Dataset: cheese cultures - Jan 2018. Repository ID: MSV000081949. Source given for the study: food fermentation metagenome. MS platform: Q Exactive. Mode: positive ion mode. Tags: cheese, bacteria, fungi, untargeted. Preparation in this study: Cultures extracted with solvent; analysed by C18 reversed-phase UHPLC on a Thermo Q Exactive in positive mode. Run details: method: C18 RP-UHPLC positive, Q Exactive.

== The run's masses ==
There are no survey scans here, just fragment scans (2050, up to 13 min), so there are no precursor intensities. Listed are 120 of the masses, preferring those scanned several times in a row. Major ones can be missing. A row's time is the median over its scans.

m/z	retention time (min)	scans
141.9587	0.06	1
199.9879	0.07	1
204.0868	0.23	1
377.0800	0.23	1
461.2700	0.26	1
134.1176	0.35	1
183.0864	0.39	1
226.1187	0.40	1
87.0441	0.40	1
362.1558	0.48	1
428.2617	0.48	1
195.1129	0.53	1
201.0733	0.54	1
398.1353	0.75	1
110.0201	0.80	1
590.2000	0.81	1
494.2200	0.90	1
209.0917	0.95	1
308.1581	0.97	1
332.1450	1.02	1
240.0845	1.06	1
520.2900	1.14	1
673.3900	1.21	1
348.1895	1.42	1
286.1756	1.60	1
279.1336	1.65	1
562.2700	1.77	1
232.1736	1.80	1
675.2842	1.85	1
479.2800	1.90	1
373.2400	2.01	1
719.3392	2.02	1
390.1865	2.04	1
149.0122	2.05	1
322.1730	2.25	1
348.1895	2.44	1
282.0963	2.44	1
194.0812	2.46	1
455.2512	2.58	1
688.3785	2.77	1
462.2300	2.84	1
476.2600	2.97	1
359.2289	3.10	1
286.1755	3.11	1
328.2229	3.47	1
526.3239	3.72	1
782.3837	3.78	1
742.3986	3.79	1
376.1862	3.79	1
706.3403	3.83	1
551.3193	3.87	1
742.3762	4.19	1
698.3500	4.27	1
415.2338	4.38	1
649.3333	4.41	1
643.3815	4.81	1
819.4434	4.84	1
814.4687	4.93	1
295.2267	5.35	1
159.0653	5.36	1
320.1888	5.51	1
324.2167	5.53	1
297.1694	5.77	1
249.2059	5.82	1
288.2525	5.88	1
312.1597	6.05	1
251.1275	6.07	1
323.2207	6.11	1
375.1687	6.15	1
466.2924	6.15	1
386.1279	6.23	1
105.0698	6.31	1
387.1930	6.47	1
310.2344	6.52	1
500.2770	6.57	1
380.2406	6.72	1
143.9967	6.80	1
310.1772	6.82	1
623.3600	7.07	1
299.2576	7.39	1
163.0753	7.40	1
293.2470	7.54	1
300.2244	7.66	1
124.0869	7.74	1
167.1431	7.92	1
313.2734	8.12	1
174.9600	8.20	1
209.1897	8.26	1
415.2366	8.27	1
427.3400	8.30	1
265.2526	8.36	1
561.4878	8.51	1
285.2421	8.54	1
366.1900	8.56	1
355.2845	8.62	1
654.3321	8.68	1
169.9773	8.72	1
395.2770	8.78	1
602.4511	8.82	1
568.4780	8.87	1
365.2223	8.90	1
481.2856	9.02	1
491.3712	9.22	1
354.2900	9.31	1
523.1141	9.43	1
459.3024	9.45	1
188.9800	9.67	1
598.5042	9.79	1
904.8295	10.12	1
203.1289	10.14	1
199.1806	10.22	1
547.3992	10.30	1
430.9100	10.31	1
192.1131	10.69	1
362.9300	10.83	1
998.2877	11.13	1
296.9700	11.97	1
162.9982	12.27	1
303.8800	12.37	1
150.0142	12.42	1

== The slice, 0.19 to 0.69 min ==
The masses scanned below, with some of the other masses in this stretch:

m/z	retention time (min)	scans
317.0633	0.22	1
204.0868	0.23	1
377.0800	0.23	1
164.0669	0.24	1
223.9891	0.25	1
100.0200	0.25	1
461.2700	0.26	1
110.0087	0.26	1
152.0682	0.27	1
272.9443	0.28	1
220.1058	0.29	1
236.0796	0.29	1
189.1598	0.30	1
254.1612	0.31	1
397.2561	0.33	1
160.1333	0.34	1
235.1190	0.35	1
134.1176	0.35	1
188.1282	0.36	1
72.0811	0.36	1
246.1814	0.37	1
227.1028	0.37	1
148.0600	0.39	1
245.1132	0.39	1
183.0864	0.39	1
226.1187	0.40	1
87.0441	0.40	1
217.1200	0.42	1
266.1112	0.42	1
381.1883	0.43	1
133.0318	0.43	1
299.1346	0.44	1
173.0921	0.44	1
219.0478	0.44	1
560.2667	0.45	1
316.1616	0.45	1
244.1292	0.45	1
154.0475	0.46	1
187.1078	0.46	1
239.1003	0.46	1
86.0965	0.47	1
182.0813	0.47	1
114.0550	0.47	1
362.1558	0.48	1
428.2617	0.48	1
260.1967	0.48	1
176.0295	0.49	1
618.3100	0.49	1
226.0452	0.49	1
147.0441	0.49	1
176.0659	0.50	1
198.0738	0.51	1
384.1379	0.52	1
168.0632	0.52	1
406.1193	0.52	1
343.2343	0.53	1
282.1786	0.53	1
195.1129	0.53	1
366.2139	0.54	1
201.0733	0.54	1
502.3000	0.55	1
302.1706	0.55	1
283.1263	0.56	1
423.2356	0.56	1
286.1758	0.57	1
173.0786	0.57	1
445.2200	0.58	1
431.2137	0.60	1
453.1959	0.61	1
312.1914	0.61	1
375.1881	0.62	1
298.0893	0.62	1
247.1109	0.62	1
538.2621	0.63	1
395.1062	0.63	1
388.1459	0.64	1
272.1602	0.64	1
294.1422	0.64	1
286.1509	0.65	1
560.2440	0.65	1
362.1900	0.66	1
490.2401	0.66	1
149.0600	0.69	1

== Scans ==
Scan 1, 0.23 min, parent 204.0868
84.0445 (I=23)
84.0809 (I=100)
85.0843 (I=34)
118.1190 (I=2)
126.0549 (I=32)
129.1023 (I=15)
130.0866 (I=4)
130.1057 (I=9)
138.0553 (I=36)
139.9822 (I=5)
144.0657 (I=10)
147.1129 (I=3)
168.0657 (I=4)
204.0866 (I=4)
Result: Tentatively N-acetylglucosamine, CC(=O)NC1C(O)OC(CO)C(O)C1O or a related isomer (C8H15NO6, [M+H-H2O]+).
Structure candidates, most likely first: N-acetylglucosamine, CC(=O)NC1C(O)OC(CO)C(O)C1O as [M+H-H2O]+ 0.36 | CC1=NC2C(O1)OC(CO)C(O)C2O as [M+H]+ 0.07 | N-Acetyl-D-Mannosamine, CC(=O)NC(C=O)C(O)C(O)C(O)CO as [M+H-H2O]+ 0.05 | something else 0.52
Peaks: m/z 204.0866 C8H14NO5+ precursor | m/z 144.0657 C6H10NO3+ (loss of C2H4O2) | m/z 138.0553 C7H8NO2+ | m/z 126.0549 C6H8NO2+ (loss of C2H6O3) | m/z 84.0809 C5H10N+ | m/z 84.0445 C4H6NO+

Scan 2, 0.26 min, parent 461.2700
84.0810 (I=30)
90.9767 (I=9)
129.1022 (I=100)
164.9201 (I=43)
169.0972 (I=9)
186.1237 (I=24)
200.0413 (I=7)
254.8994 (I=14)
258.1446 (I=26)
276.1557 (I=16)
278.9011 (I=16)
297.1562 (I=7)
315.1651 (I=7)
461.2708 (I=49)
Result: By mass alone: 169.0972 C8H13N2O2+, 129.1022 C6H13N2O+, 84.0810 C5H10N+. No confident formula. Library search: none.

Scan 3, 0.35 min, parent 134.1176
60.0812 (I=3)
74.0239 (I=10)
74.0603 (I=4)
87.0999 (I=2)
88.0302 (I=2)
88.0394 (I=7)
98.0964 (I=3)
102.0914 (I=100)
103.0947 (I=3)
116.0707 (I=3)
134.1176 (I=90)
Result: Tentative composition C6H16NO2+.
Peaks: m/z 134.1176 C6H16NO2+ precursor | m/z 102.0914 C5H12NO+ (loss of CH4O)

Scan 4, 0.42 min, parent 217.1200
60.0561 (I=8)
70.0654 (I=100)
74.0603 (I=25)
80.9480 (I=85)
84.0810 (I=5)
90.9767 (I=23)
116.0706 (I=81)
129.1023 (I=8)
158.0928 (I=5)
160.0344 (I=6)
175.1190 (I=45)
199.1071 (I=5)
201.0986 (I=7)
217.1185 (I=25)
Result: By mass alone: 129.1023 C6H13N2O+, 116.0706 C5H10NO2+, 74.0603 C3H8NO+, 70.0654 C4H8N+. No confident formula. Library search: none.

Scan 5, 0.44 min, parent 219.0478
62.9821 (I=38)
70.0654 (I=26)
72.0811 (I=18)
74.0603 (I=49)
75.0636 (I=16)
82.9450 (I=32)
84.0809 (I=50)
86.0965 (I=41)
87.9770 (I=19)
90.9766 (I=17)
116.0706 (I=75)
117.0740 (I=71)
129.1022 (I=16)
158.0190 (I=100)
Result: No confident formula. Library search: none.

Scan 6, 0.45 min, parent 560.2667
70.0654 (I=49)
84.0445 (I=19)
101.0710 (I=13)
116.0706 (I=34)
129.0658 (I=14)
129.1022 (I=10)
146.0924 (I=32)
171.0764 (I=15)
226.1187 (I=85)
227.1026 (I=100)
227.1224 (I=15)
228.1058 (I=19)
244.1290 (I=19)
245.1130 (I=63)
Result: By mass alone: 171.0764 C7H11N2O3+, 146.0924 C5H12N3O2+, 129.1022 C6H13N2O+, 129.0658 C5H9N2O2+, 116.0706 C5H10NO2+, 101.0710 C4H9N2O+, 84.0445 C4H6NO+, 70.0654 C4H8N+. No confident formula. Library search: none.

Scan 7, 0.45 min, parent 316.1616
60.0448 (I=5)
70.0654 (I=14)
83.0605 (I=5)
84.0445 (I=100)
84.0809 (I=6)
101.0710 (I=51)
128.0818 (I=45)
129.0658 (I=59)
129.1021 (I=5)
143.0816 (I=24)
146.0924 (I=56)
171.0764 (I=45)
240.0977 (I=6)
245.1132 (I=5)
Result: Tentatively N2-Acetyl-glutaminyl-glutamamide, CC(=O)NC(CCC(N)=O)C(=O)NC(CCC(N)=O)C(N)=O or a related isomer (C12H21N5O5, [M+H]+).
Peaks: m/z 245.1132 C10H17N2O5+ (loss of C2H5N3) | m/z 240.0977 C10H14N3O4+ (loss of C2H8N2O) | m/z 171.0764 C7H11N2O3+ | m/z 146.0924 C5H12N3O2+ | m/z 143.0816 C6H11N2O2+ | m/z 129.1021 C6H13N2O+ | m/z 129.0658 C5H9N2O2+ | m/z 128.0818 C5H10N3O+ | m/z 101.0710 C4H9N2O+ | m/z 84.0809 C5H10N+ | m/z 84.0445 C4H6NO+ | m/z 83.0605 C4H7N2+ | m/z 70.0654 C4H8N+ | m/z 60.0448 C2H6NO+

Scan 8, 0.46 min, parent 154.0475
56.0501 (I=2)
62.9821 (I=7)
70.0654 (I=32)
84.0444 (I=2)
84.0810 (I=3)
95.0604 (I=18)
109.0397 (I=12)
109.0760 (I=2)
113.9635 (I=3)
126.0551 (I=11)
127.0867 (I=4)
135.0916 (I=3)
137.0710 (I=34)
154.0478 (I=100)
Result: Tentative composition C5H9NNaO3+. This ion alone may not settle the call.

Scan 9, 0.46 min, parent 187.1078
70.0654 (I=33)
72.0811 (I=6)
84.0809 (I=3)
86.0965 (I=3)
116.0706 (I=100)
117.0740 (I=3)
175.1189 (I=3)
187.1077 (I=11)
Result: Likely Alanyl-proline, CC(N)C(=O)N1CCCC1C(=O)O or a close isomer (C8H14N2O3, [M+H]+). Class: Carboxylic acids and derivatives.
Peaks: m/z 187.1077 C8H15N2O3+ precursor | m/z 116.0706 C5H10NO2+ (loss of C3H5NO) | m/z 72.0811 C4H10N+ | m/z 70.0654 C4H8N+

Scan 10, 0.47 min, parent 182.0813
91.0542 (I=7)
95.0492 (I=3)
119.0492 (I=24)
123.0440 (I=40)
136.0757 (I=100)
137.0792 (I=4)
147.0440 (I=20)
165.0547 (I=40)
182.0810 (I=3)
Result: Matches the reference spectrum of Tyrosine. Formula C9H11NO3, ion [M+H]+, structure NC(Cc1ccc(O)cc1)C(=O)O.
Peaks: m/z 182.0810 C9H12NO3+ precursor | m/z 165.0547 C9H9O3+ (loss of NH3) | m/z 147.0440 C9H7O2+ (loss of H2O + NH3) | m/z 136.0757 C8H10NO+ (loss of CH2O2) | m/z 123.0440 C7H7O2+ (loss of C2H5NO) | m/z 119.0492 C8H7O+ (loss of CH5NO2) | m/z 95.0492 C6H7O+ (loss of C3H5NO2) | m/z 91.0542 C7H7+ (loss of C2H5NO3)

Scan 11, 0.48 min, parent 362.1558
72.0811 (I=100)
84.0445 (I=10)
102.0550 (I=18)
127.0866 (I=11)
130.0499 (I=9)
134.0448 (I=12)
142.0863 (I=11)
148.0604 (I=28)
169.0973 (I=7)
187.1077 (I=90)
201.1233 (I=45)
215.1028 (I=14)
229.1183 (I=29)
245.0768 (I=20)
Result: Tentatively Asp-Val-Glu, CC(C)C(NC(=O)C(N)CC(=O)O)C(=O)NC(CCC(=O)O)C(=O)O or a related isomer (C14H23N3O8, [M+H]+).
Structure candidates for C14H23N3O8 [M+H]+, most likely first: Asp-Val-Glu, CC(C)C(NC(=O)C(N)CC(=O)O)C(=O)NC(CCC(=O)O)C(=O)O 0.42 | Val-Asp-Glu, CC(C)C(N)C(=O)NC(CC(=O)O)C(=O)NC(CCC(=O)O)C(=O)O 0.07 | something else 0.51
Peaks: m/z 245.0768 C9H13N2O6+ | m/z 229.1183 C10H17N2O4+ | m/z 215.1028 C9H15N2O4+ | m/z 201.1233 C9H17N2O3+ | m/z 187.1077 C8H15N2O3+ | m/z 169.0973 C8H13N2O2+ | m/z 148.0604 C5H10NO4+ | m/z 142.0863 C7H12NO2+ | m/z 134.0448 C4H8NO4+ | m/z 130.0499 C5H8NO3+ | m/z 127.0866 C6H11N2O+ | m/z 102.0550 C4H8NO2+ | m/z 84.0445 C4H6NO+ | m/z 72.0811 C4H10N+

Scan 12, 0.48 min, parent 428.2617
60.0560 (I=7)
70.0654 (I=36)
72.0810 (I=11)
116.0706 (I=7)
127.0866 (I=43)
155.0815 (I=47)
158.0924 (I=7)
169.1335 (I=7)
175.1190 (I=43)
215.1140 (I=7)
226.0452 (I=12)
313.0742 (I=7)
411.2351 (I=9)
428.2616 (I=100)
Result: Ion C18H34N7O5+, likely [M+H]+ of C18H33N7O5; structure open.
Peaks: m/z 428.2616 C18H34N7O5+ precursor | m/z 411.2351 C18H31N6O5+ (loss of NH3) | m/z 226.0452 C8H8N3O5+ | m/z 215.1140 C8H15N4O3+ | m/z 175.1190 C6H15N4O2+ | m/z 169.1335 C9H17N2O+ | m/z 158.0924 C6H12N3O2+ | m/z 155.0815 C7H11N2O2+ | m/z 127.0866 C6H11N2O+ | m/z 116.0706 C5H10NO2+ | m/z 72.0810 C4H10N+ | m/z 70.0654 C4H8N+

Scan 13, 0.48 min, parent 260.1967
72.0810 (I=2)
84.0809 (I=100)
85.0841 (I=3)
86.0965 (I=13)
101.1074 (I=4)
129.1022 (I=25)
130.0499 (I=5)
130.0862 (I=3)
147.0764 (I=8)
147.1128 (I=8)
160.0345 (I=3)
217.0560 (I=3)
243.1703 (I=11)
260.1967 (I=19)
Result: Tentatively H-Lys-Leu-OH, CC(C)CC(NC(=O)C(N)CCCCN)C(=O)O or a related isomer (C12H25N3O3, [M+H]+). Class: Carboxylic acids and derivatives.
Peaks: m/z 260.1967 C12H26N3O3+ precursor | m/z 243.1703 C12H23N2O3+ (loss of NH3) | m/z 147.1128 C6H15N2O2+ | m/z 147.0764 C5H11N2O3+ | m/z 130.0499 C5H8NO3+ | m/z 129.1022 C6H13N2O+ | m/z 101.1074 C5H13N2+ | m/z 86.0965 C5H12N+ | m/z 84.0809 C5H10N+

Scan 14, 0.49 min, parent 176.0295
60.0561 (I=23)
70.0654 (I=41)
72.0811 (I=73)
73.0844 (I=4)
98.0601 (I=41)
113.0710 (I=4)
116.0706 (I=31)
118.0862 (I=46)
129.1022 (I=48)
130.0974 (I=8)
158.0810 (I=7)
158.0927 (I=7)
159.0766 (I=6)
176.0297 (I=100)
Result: No confident formula. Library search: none.

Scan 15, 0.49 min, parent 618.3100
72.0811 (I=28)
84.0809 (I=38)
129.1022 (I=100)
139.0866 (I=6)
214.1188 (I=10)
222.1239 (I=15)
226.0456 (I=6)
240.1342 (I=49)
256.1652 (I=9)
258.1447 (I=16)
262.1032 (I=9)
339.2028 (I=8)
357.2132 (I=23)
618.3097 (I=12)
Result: Ion C25H44N7O11+, likely [M+H]+ of C25H43N7O11; structure open.
Peaks: m/z 618.3097 C25H44N7O11+ precursor | m/z 262.1032 C9H16N3O6+ | m/z 258.1447 C11H20N3O4+ | m/z 256.1652 C12H22N3O3+ | m/z 240.1342 C11H18N3O3+ | m/z 226.0456 C8H8N3O5+ | m/z 222.1239 C11H16N3O2+ | m/z 214.1188 C9H16N3O3+ | m/z 139.0866 C7H11N2O+ | m/z 129.1022 C6H13N2O+ | m/z 84.0809 C5H10N+ | m/z 72.0811 C4H10N+

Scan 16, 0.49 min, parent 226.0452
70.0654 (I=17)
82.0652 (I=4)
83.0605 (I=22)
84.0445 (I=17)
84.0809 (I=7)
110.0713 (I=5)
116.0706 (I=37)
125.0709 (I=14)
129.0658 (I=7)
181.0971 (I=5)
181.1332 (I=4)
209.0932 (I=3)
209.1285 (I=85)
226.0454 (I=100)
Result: Comes out with scan 10, and together they fit one molecule, C9H11NO3, as [M+H]+ there and [M+2Na-H]+ here. From this scan alone: By mass alone: 129.0658 C5H9N2O2+, 84.0445 C4H6NO+, 83.0605 C4H7N2+. No confident formula. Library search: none.

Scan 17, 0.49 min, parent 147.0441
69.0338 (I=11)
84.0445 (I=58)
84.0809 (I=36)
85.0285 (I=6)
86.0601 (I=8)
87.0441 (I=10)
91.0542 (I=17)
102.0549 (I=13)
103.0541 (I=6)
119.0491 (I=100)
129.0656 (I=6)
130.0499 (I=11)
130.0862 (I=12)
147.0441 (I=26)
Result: Mass differences fit CO to 119.0491. By mass alone: 103.0541 C8H7+, 91.0542 C7H7+, 86.0601 C4H8NO+, 84.0809 C5H10N+, 84.0445 C4H6NO+, 69.0338 C4H5O+. No confident formula. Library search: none.

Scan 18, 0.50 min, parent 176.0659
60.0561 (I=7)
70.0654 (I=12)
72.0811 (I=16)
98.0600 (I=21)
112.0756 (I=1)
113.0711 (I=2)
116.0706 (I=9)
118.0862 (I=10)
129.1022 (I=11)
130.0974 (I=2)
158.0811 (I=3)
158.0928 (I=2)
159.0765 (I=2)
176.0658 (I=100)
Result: By mass alone: 113.0711 C5H9N2O+, 98.0600 C5H8NO+. Tentative formulas, best first: C5H10N3O4+, score 0.12. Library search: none.

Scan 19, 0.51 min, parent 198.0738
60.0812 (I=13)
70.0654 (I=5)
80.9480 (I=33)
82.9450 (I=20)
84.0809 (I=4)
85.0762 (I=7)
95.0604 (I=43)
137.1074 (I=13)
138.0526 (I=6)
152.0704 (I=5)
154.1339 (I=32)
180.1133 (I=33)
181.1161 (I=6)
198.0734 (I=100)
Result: Tentative composition C7H13NNaO4+. This spectrum alone may not be enough to confirm it. Much of the strong signal is not assigned to this ion.

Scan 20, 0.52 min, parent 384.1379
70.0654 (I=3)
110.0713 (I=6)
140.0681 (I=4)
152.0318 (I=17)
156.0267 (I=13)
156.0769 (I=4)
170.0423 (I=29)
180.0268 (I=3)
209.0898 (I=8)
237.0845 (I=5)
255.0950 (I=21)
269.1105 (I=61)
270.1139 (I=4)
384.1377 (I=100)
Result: Elutes with scan 11, and the two masses fit one molecule, C14H23N3O8, as [M+H]+ there and [M+Na]+ here. Tentatively Asp-Val-Glu, CC(C)C(NC(=O)C(N)CC(=O)O)C(=O)NC(CCC(=O)O)C(=O)O or a related isomer (C14H23N3O8, [M+Na]+).
Structure candidates for C14H23N3O8 [M+Na]+, most likely first: Asp-Val-Glu, CC(C)C(NC(=O)C(N)CC(=O)O)C(=O)NC(CCC(=O)O)C(=O)O 0.28 | something else 0.72
Peaks: m/z 384.1377 C14H23N3NaO8+ precursor | m/z 269.1105 C10H18N2NaO5+ | m/z 255.0950 C9H16N2NaO5+ | m/z 237.0845 C9H14N2NaO4+ | m/z 209.0898 C8H14N2NaO3+ | m/z 180.0268 C6H7NNaO4+ | m/z 170.0423 C5H9NNaO4+ | m/z 156.0769 C6H10N3O2+ | m/z 156.0267 C4H7NNaO4+ | m/z 152.0318 C5H7NNaO3+ | m/z 140.0681 C5H11NNaO2+ | m/z 110.0713 C5H8N3+ | m/z 70.0654 C4H8N+

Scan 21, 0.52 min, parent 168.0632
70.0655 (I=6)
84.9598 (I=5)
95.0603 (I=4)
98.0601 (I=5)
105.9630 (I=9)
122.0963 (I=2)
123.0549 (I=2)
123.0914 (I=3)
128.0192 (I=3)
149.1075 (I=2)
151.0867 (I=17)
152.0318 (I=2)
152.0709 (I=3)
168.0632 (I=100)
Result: Composition C6H11NNaO3+; not identified further. This ion alone may not settle the call.

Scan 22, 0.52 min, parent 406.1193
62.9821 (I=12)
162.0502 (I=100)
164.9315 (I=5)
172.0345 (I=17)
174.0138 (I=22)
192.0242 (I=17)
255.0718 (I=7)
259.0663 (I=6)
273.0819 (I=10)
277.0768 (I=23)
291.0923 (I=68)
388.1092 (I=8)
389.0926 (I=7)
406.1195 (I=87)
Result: Appears at about the same time as scan 11, and together they fit one molecule, C14H23N3O8, as [M+H]+ there and [M+2Na-H]+ here. Going by this scan only: Mass differences fit C5H7NO3 to 277.0768. Tentative formulas, best first: C16H25ClN3O5S+, score 0.19. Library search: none.

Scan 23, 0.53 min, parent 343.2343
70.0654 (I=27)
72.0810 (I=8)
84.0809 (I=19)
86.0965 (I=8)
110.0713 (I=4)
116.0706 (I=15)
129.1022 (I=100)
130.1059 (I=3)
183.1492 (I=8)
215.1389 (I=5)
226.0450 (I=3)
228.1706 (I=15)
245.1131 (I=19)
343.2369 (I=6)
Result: Tentatively Lys-Val-Pro, CC(C)C(NC(=O)C(N)CCCCN)C(=O)N1CCCC1C(=O)O or a related isomer (C16H30N4O4, [M+H]+).
Peaks: m/z 343.2369 C16H31N4O4+ precursor | m/z 228.1706 C11H22N3O2+ | m/z 215.1389 C10H19N2O3+ | m/z 183.1492 C10H19N2O+ | m/z 129.1022 C6H13N2O+ | m/z 116.0706 C5H10NO2+ | m/z 110.0713 C5H8N3+ | m/z 86.0965 C5H12N+ | m/z 84.0809 C5H10N+ | m/z 72.0810 C4H10N+ | m/z 70.0654 C4H8N+

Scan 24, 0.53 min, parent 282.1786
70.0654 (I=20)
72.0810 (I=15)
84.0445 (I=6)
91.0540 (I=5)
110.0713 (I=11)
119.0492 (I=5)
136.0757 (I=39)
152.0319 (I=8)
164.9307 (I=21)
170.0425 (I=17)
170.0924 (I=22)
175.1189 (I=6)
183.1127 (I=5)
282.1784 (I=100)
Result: Appears at about the same time as scan 13, and together they fit one molecule, C12H25N3O3, as [M+H]+ there and [M+Na]+ here. Tentatively H-Lys-Leu-OH, CC(C)CC(NC(=O)C(N)CCCCN)C(=O)O or a related isomer (C12H25N3O3, [M+Na]+). This ion alone may not settle the call.
Peaks: m/z 282.1784 C12H25N3NaO3+ precursor | m/z 183.1127 C9H15N2O2+ | m/z 170.0924 C7H12N3O2+ | m/z 152.0319 C5H7NNaO3+ | m/z 136.0757 C8H10NO+ | m/z 119.0492 C8H7O+ | m/z 110.0713 C5H8N3+ | m/z 91.0540 C7H7+ | m/z 84.0445 C4H6NO+ | m/z 72.0810 C4H10N+ | m/z 70.0654 C4H8N+

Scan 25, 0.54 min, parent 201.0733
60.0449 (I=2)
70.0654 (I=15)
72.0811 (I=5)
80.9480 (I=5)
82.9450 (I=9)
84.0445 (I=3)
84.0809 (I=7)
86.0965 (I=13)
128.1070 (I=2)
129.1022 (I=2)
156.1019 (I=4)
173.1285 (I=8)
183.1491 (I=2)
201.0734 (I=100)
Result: By mass alone: 84.0445 C4H6NO+, 70.0654 C4H8N+, 60.0449 C2H6NO+. No confident formula. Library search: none.

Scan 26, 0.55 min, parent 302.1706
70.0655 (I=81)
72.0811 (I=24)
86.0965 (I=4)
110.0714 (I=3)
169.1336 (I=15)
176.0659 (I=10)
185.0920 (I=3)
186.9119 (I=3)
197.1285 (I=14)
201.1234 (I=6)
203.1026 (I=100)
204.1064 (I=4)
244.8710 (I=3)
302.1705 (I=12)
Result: Tentatively Val-Pro-Ser, CC(C)C(N)C(=O)N1CCCC1C(=O)NC(CO)C(=O)O or a related isomer (C13H23N3O5, [M+H]+). Class: Polypeptides.
Peaks: m/z 302.1705 C13H24N3O5+ precursor | m/z 203.1026 C8H15N2O4+ (loss of C5H9NO) | m/z 201.1234 C9H17N2O3+ | m/z 197.1285 C10H17N2O2+ | m/z 176.0659 C5H10N3O4+ | m/z 169.1336 C9H17N2O+ | m/z 72.0811 C4H10N+ | m/z 70.0655 C4H8N+

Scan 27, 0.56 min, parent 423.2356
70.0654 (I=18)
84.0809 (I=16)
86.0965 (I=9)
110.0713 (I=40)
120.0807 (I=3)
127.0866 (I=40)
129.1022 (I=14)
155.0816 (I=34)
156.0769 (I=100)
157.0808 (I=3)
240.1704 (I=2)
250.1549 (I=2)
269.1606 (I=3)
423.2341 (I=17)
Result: Ion C19H31N6O5+, likely [M+H]+ of C19H30N6O5; structure open.
Structure candidates for C19H30N6O5 [M+H]+, most likely first: CC(C)CC(NC(=O)C1CCCN1C(=O)CN)C(=O)NC(Cc1cnc[nH]1)C(=O)O (in silico) 0.19 | CCC(C)C(NC(=O)C1CCCN1C(=O)CN)C(=O)NC(Cc1cnc[nH]1)C(=O)O (in silico) 0.03 | something else 0.78
Peaks: m/z 423.2341 C19H31N6O5+ precursor | m/z 156.0769 C6H10N3O2+ | m/z 155.0816 C7H11N2O2+ | m/z 129.1022 C6H13N2O+ | m/z 127.0866 C6H11N2O+ | m/z 110.0713 C5H8N3+ | m/z 86.0965 C5H12N+ | m/z 84.0809 C5H10N+ | m/z 70.0654 C4H8N+

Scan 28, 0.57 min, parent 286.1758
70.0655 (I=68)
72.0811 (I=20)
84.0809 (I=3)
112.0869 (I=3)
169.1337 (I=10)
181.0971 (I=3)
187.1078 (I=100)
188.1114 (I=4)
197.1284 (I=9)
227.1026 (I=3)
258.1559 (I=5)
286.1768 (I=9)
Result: Ion C13H24N3O4+, likely [M+H]+ of C13H23N3O4; structure open.
Peaks: m/z 286.1768 C13H24N3O4+ precursor | m/z 197.1284 C10H17N2O2+ (loss of C3H7NO2) | m/z 187.1078 C8H15N2O3+ (loss of C5H9NO) | m/z 169.1337 C9H17N2O+ | m/z 72.0811 C4H10N+ | m/z 70.0655 C4H8N+

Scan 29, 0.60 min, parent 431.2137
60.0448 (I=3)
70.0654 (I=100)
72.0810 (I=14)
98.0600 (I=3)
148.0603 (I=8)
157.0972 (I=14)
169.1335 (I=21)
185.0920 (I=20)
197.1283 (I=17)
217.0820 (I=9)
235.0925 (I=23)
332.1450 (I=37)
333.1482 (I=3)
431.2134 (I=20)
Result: Ion C18H31N4O8+, likely [M+H]+ of C18H30N4O8; structure open.
Structure candidates for C18H30N4O8 [M+H]+, most likely first: CC(C)C(N)C(=O)N1CCCC1C(=O)NC(CO)C(=O)NC(CCC(=O)O)C(=O)O (in silico) 0.20 | something else 0.80
Peaks: m/z 431.2134 C18H31N4O8+ precursor | m/z 332.1450 C13H22N3O7+ (loss of C5H9NO) | m/z 235.0925 C8H15N2O6+ | m/z 217.0820 C8H13N2O5+ | m/z 197.1283 C10H17N2O2+ | m/z 185.0920 C8H13N2O3+ | m/z 169.1335 C9H17N2O+ | m/z 157.0972 C7H13N2O2+ | m/z 148.0603 C5H10NO4+ | m/z 72.0810 C4H10N+ | m/z 70.0654 C4H8N+

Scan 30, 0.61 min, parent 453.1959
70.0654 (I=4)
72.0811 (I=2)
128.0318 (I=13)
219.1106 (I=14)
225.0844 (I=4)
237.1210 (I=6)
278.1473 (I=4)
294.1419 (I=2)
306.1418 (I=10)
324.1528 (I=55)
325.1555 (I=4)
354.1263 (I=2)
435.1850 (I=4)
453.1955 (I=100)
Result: Elutes with scan 29, and the two masses fit one molecule, C18H30N4O8, as [M+H]+ there and [M+Na]+ here. That would make the ion C18H30N4NaO8+.
Structure candidates for C18H30N4O8 [M+Na]+, most likely first: CC(C)C(N)C(=O)N1CCCC1C(=O)NC(CO)C(=O)NC(CCC(=O)O)C(=O)O (in silico) 0.18 | something else 0.82
Peaks: m/z 453.1955 C18H30N4NaO8+ precursor | m/z 435.1850 C18H28N4NaO7+ (loss of H2O) | m/z 324.1528 C13H23N3NaO5+ | m/z 306.1418 C13H21N3NaO4+ | m/z 278.1473 C12H21N3NaO3+ | m/z 237.1210 C10H18N2NaO3+ | m/z 225.0844 C8H14N2NaO4+ | m/z 219.1106 C10H16N2NaO2+ | m/z 128.0318 C3H7NNaO3+ | m/z 70.0654 C4H8N+

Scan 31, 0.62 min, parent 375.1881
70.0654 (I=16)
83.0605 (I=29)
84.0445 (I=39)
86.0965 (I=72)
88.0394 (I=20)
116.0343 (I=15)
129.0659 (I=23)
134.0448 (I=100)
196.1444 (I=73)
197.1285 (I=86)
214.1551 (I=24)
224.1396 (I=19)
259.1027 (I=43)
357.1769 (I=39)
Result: Ion C15H27N4O7+, likely [M+H]+ of C15H26N4O7; structure open.
Structure candidates for C15H26N4O7 [M+H]+, most likely first: Gln-Leu-Asp, CC(C)CC(NC(=O)C(N)CCC(N)=O)C(=O)NC(CC(=O)O)C(=O)O 0.44 | Gln-Ile-Asp, CCC(C)C(NC(=O)C(N)CCC(N)=O)C(=O)NC(CC(=O)O)C(=O)O 0.04 | something else 0.52
Peaks: m/z 357.1769 C15H25N4O6+ (loss of H2O) | m/z 259.1027 C9H15N4O5+ | m/z 224.1396 C11H18N3O2+ | m/z 214.1551 C10H20N3O2+ | m/z 197.1285 C10H17N2O2+ | m/z 196.1444 C10H18N3O+ | m/z 134.0448 C4H8NO4+ | m/z 129.0659 C5H9N2O2+ | m/z 116.0343 C4H6NO3+ | m/z 88.0394 C3H6NO2+ | m/z 86.0965 C5H12N+ | m/z 84.0445 C4H6NO+ | m/z 83.0605 C4H7N2+ | m/z 70.0654 C4H8N+

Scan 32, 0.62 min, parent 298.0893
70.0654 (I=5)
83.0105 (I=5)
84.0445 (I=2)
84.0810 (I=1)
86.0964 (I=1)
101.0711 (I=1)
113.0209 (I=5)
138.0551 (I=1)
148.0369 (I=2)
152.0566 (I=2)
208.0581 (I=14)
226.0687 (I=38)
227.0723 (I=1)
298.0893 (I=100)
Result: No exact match. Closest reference: N-Acetylmuramic Acid, CC(=O)NC1C(O)OC(CO)C(O)C1OC(C)C(=O)O ([M+Na]+ 316.1003), shifted by -18.0106 (-H2O). Ion formula C11H17NNaO7+. Treat the relationship as a lead only.
Peaks: m/z 298.0893 C11H17NNaO7+ precursor | m/z 226.0687 C8H13NNaO5+ (loss of C3H4O2) | m/z 208.0581 C8H11NNaO4+ (loss of C3H6O3) | m/z 148.0369 C6H7NNaO2+ | m/z 138.0551 C7H8NO2+ | m/z 113.0209 C3H6NaO3+ | m/z 84.0445 C4H6NO+ | m/z 83.0105 C2H4NaO2+ | m/z 70.0654 C4H8N+

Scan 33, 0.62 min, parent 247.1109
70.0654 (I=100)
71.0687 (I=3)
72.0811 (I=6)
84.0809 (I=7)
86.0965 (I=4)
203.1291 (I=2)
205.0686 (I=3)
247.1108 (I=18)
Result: Likely Prolyl-Methionine, CSCCC(NC(=O)C1CCCN1)C(=O)O or a close isomer (C10H18N2O3S, [M+H]+).
Peaks: m/z 247.1108 C10H19N2O3S+ precursor | m/z 86.0965 C5H12N+ | m/z 84.0809 C5H10N+ | m/z 72.0811 C4H10N+ | m/z 70.0654 C4H8N+

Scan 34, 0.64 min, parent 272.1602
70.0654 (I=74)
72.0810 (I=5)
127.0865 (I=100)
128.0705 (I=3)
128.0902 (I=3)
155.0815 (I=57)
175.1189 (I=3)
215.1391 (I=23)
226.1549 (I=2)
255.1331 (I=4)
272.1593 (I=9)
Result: Tentatively Gly-Pro-Val, CC(C)C(NC(=O)C1CCCN1C(=O)CN)C(=O)O or a related isomer (C12H21N3O4, [M+H]+). Class: Polypeptides.
Peaks: m/z 272.1593 C12H22N3O4+ precursor | m/z 215.1391 C10H19N2O3+ (loss of C2H3NO) | m/z 155.0815 C7H11N2O2+ | m/z 127.0865 C6H11N2O+ | m/z 72.0810 C4H10N+ | m/z 70.0654 C4H8N+

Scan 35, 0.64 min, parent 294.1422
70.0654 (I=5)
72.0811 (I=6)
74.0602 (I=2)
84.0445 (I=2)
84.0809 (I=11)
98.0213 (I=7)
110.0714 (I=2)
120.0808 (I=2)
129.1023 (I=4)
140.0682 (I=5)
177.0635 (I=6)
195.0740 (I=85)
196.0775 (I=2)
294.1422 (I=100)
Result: Appears at about the same time as scan 34, and together they fit one molecule, C12H21N3O4, as [M+H]+ there and [M+Na]+ here. Tentatively Gly-Pro-Val, CC(C)C(NC(=O)C1CCCN1C(=O)CN)C(=O)O or a related isomer (C12H21N3O4, [M+Na]+). This ion alone may not settle the call.
Peaks: m/z 294.1422 C12H21N3NaO4+ precursor | m/z 195.0740 C7H12N2NaO3+ (loss of C5H9NO) | m/z 177.0635 C7H10N2NaO2+ | m/z 140.0682 C5H11NNaO2+ | m/z 129.1023 C6H13N2O+ | m/z 98.0213 C2H5NNaO2+ | m/z 84.0809 C5H10N+ | m/z 72.0811 C4H10N+ | m/z 70.0654 C4H8N+

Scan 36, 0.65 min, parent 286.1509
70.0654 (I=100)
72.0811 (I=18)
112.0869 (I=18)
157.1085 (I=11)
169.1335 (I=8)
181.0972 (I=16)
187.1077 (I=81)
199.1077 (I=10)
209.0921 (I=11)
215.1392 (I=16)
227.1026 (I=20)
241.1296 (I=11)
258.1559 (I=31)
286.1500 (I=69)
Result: Ion C11H20N5O4+, likely [M+H]+ of C11H19N5O4; structure open.
Structure candidates for C11H19N5O4 [M+H]+, most likely first: cyclo(L-arginyl-glutamyl), N=C(N)NCCCC1NC(=O)C(CCC(=O)O)NC1=O 0.41 | NC(N)=NCCCC(N)C(=O)OC(=O)C1CCC(=O)N1 0.03 | CC1OC(=O)C(CCCNC(=N)N)NC(=O)CNC1=O (in silico) 0.03 | something else 0.53
Peaks: m/z 286.1500 C11H20N5O4+ precursor | m/z 258.1559 C10H20N5O3+ (loss of CO) | m/z 241.1296 C10H17N4O3+ (loss of CH3NO) | m/z 227.1026 C10H15N2O4+ (loss of CH5N3) | m/z 215.1392 C10H19N2O3+ (loss of CHN3O) | m/z 209.0921 C10H13N2O3+ (loss of CH7N3O) | m/z 199.1077 C9H15N2O3+ (loss of C2H5N3O) | m/z 187.1077 C8H15N2O3+ (loss of C3H5N3O) | m/z 181.0972 C9H13N2O2+ | m/z 169.1335 C9H17N2O+ | m/z 157.1085 C6H13N4O+ | m/z 112.0869 C5H10N3+ | m/z 72.0811 C4H10N+ | m/z 70.0654 C4H8N+

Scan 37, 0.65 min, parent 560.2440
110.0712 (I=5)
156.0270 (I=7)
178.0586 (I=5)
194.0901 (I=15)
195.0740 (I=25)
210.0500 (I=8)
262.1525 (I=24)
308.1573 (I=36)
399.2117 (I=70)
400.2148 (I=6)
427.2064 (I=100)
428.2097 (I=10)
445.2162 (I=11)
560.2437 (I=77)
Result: Ion C23H35N7NaO8+, likely [M+Na]+ of C23H35N7O8; structure open.
Structure candidates for C23H35N7O8 [M+Na]+, most likely first: CC(C)CC(NC(=O)C1CCCN1C(=O)CN)C(=O)NC(Cc1cnc[nH]1)C(=O)NC(CC(=O)O)C(=O)O (in silico) 0.07 | CCC(C)C(NC(=O)C1CCCN1C(=O)CN)C(=O)NC(Cc1cnc[nH]1)C(=O)NC(CC(=O)O)C(=O)O (in silico) 0.03 | something else 0.90
Peaks: m/z 560.2437 C23H35N7NaO8+ precursor | m/z 445.2162 C19H30N6NaO5+ | m/z 262.1525 C12H21N3NaO2+ | m/z 195.0740 C7H12N2NaO3+ | m/z 194.0901 C7H13N3NaO2+ | m/z 178.0586 C6H9N3NaO2+ | m/z 110.0712 C5H8N3+

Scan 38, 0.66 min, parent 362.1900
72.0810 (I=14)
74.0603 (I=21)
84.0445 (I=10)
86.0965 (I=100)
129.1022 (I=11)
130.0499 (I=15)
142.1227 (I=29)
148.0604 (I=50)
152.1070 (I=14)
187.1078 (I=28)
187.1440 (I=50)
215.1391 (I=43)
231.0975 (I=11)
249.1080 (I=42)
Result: Ion C15H28N3O7+, likely [M+H]+ of C15H27N3O7; structure open.
Structure candidates for C15H27N3O7 [M+H]+, most likely first: Leu-Thr-Glu, CC(C)CC(N)C(=O)NC(C(=O)NC(CCC(=O)O)C(=O)O)C(C)O 0.12 | Ile-Thr-Glu, CCC(C)C(N)C(=O)NC(C(=O)NC(CCC(=O)O)C(=O)O)C(C)O 0.09 | something else 0.79
Peaks: m/z 249.1080 C9H17N2O6+ | m/z 231.0975 C9H15N2O5+ | m/z 215.1391 C10H19N2O3+ | m/z 187.1440 C9H19N2O2+ | m/z 187.1078 C8H15N2O3+ | m/z 152.1070 C9H14NO+ | m/z 148.0604 C5H10NO4+ | m/z 142.1227 C8H16NO+ | m/z 130.0499 C5H8NO3+ | m/z 129.1022 C6H13N2O+ | m/z 86.0965 C5H12N+ | m/z 84.0445 C4H6NO+ | m/z 74.0603 C3H8NO+ | m/z 72.0810 C4H10N+

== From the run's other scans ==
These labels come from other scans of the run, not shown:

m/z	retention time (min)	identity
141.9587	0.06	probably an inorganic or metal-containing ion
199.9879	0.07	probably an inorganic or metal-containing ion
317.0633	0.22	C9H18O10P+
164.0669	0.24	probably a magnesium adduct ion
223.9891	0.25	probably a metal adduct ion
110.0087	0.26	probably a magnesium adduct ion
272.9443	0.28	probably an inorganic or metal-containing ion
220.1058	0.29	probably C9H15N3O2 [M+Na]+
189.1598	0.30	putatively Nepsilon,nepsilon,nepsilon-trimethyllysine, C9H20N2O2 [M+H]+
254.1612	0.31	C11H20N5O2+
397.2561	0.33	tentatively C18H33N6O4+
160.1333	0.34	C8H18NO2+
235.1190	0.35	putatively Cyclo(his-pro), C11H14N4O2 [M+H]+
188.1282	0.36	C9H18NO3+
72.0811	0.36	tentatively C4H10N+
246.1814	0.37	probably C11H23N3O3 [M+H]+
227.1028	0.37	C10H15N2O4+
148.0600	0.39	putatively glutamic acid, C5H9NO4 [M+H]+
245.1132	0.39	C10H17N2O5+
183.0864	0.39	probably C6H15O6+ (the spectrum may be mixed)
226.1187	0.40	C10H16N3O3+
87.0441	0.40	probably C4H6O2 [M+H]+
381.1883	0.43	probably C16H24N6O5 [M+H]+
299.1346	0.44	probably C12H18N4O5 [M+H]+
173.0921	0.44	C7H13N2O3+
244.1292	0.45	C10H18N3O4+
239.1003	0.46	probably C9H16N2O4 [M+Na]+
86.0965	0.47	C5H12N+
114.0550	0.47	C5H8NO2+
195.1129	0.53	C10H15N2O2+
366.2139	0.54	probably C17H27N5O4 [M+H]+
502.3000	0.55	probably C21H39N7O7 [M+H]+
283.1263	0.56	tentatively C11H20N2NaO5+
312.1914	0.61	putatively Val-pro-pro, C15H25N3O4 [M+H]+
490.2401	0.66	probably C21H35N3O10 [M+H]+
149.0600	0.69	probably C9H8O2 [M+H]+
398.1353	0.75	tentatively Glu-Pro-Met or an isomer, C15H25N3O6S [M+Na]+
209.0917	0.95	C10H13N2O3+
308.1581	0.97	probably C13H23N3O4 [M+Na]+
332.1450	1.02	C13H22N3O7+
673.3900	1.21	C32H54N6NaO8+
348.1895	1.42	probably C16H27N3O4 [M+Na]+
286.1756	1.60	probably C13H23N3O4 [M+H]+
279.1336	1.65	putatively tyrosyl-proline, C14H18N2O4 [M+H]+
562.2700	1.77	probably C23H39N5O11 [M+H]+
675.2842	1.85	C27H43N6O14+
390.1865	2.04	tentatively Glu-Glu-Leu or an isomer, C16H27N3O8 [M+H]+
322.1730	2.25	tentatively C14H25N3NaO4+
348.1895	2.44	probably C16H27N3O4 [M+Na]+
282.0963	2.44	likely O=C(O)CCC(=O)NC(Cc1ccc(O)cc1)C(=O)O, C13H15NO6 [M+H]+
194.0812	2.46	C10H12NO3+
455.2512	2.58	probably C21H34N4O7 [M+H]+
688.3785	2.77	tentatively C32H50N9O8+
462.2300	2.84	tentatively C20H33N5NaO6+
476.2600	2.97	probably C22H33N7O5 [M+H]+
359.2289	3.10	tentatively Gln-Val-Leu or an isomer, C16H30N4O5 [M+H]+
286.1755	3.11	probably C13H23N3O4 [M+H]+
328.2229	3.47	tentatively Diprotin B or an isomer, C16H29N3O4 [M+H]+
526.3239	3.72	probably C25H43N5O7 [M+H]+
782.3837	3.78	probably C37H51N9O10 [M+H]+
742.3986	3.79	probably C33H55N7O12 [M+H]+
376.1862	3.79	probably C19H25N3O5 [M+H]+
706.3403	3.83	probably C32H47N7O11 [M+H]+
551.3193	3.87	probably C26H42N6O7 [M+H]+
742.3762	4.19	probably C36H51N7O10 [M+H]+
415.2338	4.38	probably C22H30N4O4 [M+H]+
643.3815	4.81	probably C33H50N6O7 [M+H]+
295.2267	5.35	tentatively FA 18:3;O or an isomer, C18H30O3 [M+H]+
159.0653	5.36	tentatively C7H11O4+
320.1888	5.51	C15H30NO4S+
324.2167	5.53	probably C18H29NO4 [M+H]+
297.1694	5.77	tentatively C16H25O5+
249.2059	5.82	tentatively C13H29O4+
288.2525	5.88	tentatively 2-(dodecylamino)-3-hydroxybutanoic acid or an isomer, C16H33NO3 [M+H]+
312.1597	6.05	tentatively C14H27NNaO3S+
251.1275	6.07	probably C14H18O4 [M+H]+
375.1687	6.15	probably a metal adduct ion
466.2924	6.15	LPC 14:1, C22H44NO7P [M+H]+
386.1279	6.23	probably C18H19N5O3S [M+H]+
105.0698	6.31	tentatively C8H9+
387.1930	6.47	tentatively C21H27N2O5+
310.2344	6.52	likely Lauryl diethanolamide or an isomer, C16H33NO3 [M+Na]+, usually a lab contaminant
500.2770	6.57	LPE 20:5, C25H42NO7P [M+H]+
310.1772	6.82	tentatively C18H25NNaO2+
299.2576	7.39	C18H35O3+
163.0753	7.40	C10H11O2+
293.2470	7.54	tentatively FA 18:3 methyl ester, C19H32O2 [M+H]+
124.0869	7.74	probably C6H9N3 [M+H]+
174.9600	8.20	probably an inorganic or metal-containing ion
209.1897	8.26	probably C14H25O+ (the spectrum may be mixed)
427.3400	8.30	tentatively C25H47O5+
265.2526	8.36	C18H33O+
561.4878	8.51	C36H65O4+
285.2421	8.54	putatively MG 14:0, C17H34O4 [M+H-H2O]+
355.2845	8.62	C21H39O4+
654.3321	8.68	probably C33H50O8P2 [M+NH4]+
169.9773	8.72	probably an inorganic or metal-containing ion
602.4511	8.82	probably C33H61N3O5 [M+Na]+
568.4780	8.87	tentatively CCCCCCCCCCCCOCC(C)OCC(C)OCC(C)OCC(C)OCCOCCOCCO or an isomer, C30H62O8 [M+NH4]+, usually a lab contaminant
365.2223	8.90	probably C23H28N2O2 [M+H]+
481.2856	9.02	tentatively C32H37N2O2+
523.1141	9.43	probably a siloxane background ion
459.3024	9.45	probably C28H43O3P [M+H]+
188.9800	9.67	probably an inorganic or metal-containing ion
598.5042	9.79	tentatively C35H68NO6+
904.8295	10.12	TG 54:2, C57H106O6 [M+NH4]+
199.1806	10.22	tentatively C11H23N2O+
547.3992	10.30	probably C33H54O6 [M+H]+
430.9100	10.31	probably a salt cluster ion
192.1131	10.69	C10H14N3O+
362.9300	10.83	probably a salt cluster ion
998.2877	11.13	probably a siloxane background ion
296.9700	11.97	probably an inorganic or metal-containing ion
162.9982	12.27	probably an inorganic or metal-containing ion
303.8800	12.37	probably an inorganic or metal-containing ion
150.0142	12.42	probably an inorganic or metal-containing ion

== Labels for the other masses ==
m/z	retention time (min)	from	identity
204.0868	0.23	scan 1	tentatively N-acetylglucosamine or an isomer, C8H15NO6 [M+H-H2O]+
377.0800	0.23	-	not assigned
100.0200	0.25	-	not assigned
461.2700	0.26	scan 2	not assigned
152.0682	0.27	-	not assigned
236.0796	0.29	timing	probably [M+K]+ of the molecule that gives 220.1058 (C9H15N3O2)
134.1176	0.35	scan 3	tentatively C6H16NO2+
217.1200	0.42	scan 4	not assigned
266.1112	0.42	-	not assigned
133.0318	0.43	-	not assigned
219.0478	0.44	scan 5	not assigned
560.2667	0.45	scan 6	not assigned
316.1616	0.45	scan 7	tentatively N2-Acetyl-glutaminyl-glutamamide or an isomer, C12H21N5O5 [M+H]+
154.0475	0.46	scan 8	tentatively C5H9NNaO3+
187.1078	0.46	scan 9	likely Alanyl-proline or an isomer, C8H14N2O3 [M+H]+
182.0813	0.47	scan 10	putatively Tyrosine, C9H11NO3 [M+H]+
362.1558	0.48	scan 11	tentatively Asp-Val-Glu or an isomer, C14H23N3O8 [M+H]+
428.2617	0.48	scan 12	probably C18H33N7O5 [M+H]+
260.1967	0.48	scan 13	tentatively H-Lys-Leu-OH or an isomer, C12H25N3O3 [M+H]+
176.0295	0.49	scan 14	not assigned
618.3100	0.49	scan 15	probably C25H43N7O11 [M+H]+
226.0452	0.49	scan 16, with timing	probably [M+2Na-H]+ of the molecule that gives 182.0813 (putatively Tyrosine)
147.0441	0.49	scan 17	not assigned
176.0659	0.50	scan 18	not assigned
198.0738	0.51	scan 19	tentatively C7H13NNaO4+ (the spectrum may be mixed)
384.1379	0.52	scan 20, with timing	probably [M+Na]+ of the molecule that gives 362.1558 (tentatively Asp-Val-Glu or an isomer)
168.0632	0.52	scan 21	probably C6H11NNaO3+
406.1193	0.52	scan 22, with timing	probably [M+2Na-H]+ of the molecule that gives 362.1558 (tentatively Asp-Val-Glu or an isomer)
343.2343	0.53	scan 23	tentatively Lys-Val-Pro or an isomer, C16H30N4O4 [M+H]+
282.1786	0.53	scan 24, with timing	probably [M+Na]+ of the molecule that gives 260.1967 (tentatively H-Lys-Leu-OH or an isomer)
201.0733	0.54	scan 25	not assigned
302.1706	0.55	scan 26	tentatively Val-Pro-Ser or an isomer, C13H23N3O5 [M+H]+
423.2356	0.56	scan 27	probably C19H30N6O5 [M+H]+
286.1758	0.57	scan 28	probably C13H23N3O4 [M+H]+
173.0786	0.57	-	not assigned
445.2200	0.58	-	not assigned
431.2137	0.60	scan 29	probably C18H30N4O8 [M+H]+
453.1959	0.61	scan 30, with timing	probably [M+Na]+ of the molecule that gives 431.2137 (C18H30N4O8)
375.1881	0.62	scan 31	probably C15H26N4O7 [M+H]+
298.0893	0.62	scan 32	C11H17NNaO7+
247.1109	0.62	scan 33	likely Prolyl-Methionine or an isomer, C10H18N2O3S [M+H]+
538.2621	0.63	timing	probably [M+H]+ of the molecule that gives 560.2440 (C23H35N7O8)
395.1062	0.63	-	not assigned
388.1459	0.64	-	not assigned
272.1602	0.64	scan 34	tentatively Gly-Pro-Val or an isomer, C12H21N3O4 [M+H]+
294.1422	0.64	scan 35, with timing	probably [M+Na]+ of the molecule that gives 272.1602 (tentatively Gly-Pro-Val or an isomer)
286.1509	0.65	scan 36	probably C11H19N5O4 [M+H]+
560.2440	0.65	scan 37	probably C23H35N7O8 [M+Na]+
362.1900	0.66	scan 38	probably C15H27N3O7 [M+H]+
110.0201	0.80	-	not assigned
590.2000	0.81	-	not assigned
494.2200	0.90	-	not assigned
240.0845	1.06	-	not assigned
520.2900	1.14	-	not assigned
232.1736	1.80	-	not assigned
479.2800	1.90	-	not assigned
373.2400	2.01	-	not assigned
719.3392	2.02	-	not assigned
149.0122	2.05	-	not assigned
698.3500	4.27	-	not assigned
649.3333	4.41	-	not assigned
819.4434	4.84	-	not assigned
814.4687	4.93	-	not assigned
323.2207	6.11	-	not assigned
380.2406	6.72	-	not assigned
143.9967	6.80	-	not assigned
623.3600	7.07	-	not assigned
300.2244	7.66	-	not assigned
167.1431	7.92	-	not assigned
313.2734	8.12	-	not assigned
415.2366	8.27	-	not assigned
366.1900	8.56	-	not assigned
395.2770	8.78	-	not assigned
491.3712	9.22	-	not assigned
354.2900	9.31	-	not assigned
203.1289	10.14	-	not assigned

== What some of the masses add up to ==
- At 0.29 min, 2 masses probably come from one molecule, C9H15N3O2: 220.1058 [M+Na]+ and 236.0796 [M+K]+.
- At 0.47 min, 2 masses probably come from one molecule, putatively Tyrosine (C9H11NO3): 182.0813 [M+H]+ and 226.0452 [M+2Na-H]+.
- At 0.48 min, 3 masses probably come from one molecule, tentatively Asp-Val-Glu or an isomer (C14H23N3O8): 362.1558 [M+H]+, 384.1379 [M+Na]+ and 406.1193 [M+2Na-H]+.
- At 0.48 min, 2 masses probably come from one molecule, tentatively H-Lys-Leu-OH or an isomer (C12H25N3O3): 260.1967 [M+H]+ and 282.1786 [M+Na]+.
- At 0.60 min, 2 masses probably come from one molecule, C18H30N4O8: 431.2137 [M+H]+ and 453.1959 [M+Na]+.
- At 0.64 min, 2 masses probably come from one molecule, tentatively Gly-Pro-Val or an isomer (C12H21N3O4): 272.1602 [M+H]+ and 294.1422 [M+Na]+.
- At 0.65 min, 2 masses probably come from one molecule, C23H35N7O8: 560.2440 [M+Na]+ and 538.2621 [M+H]+.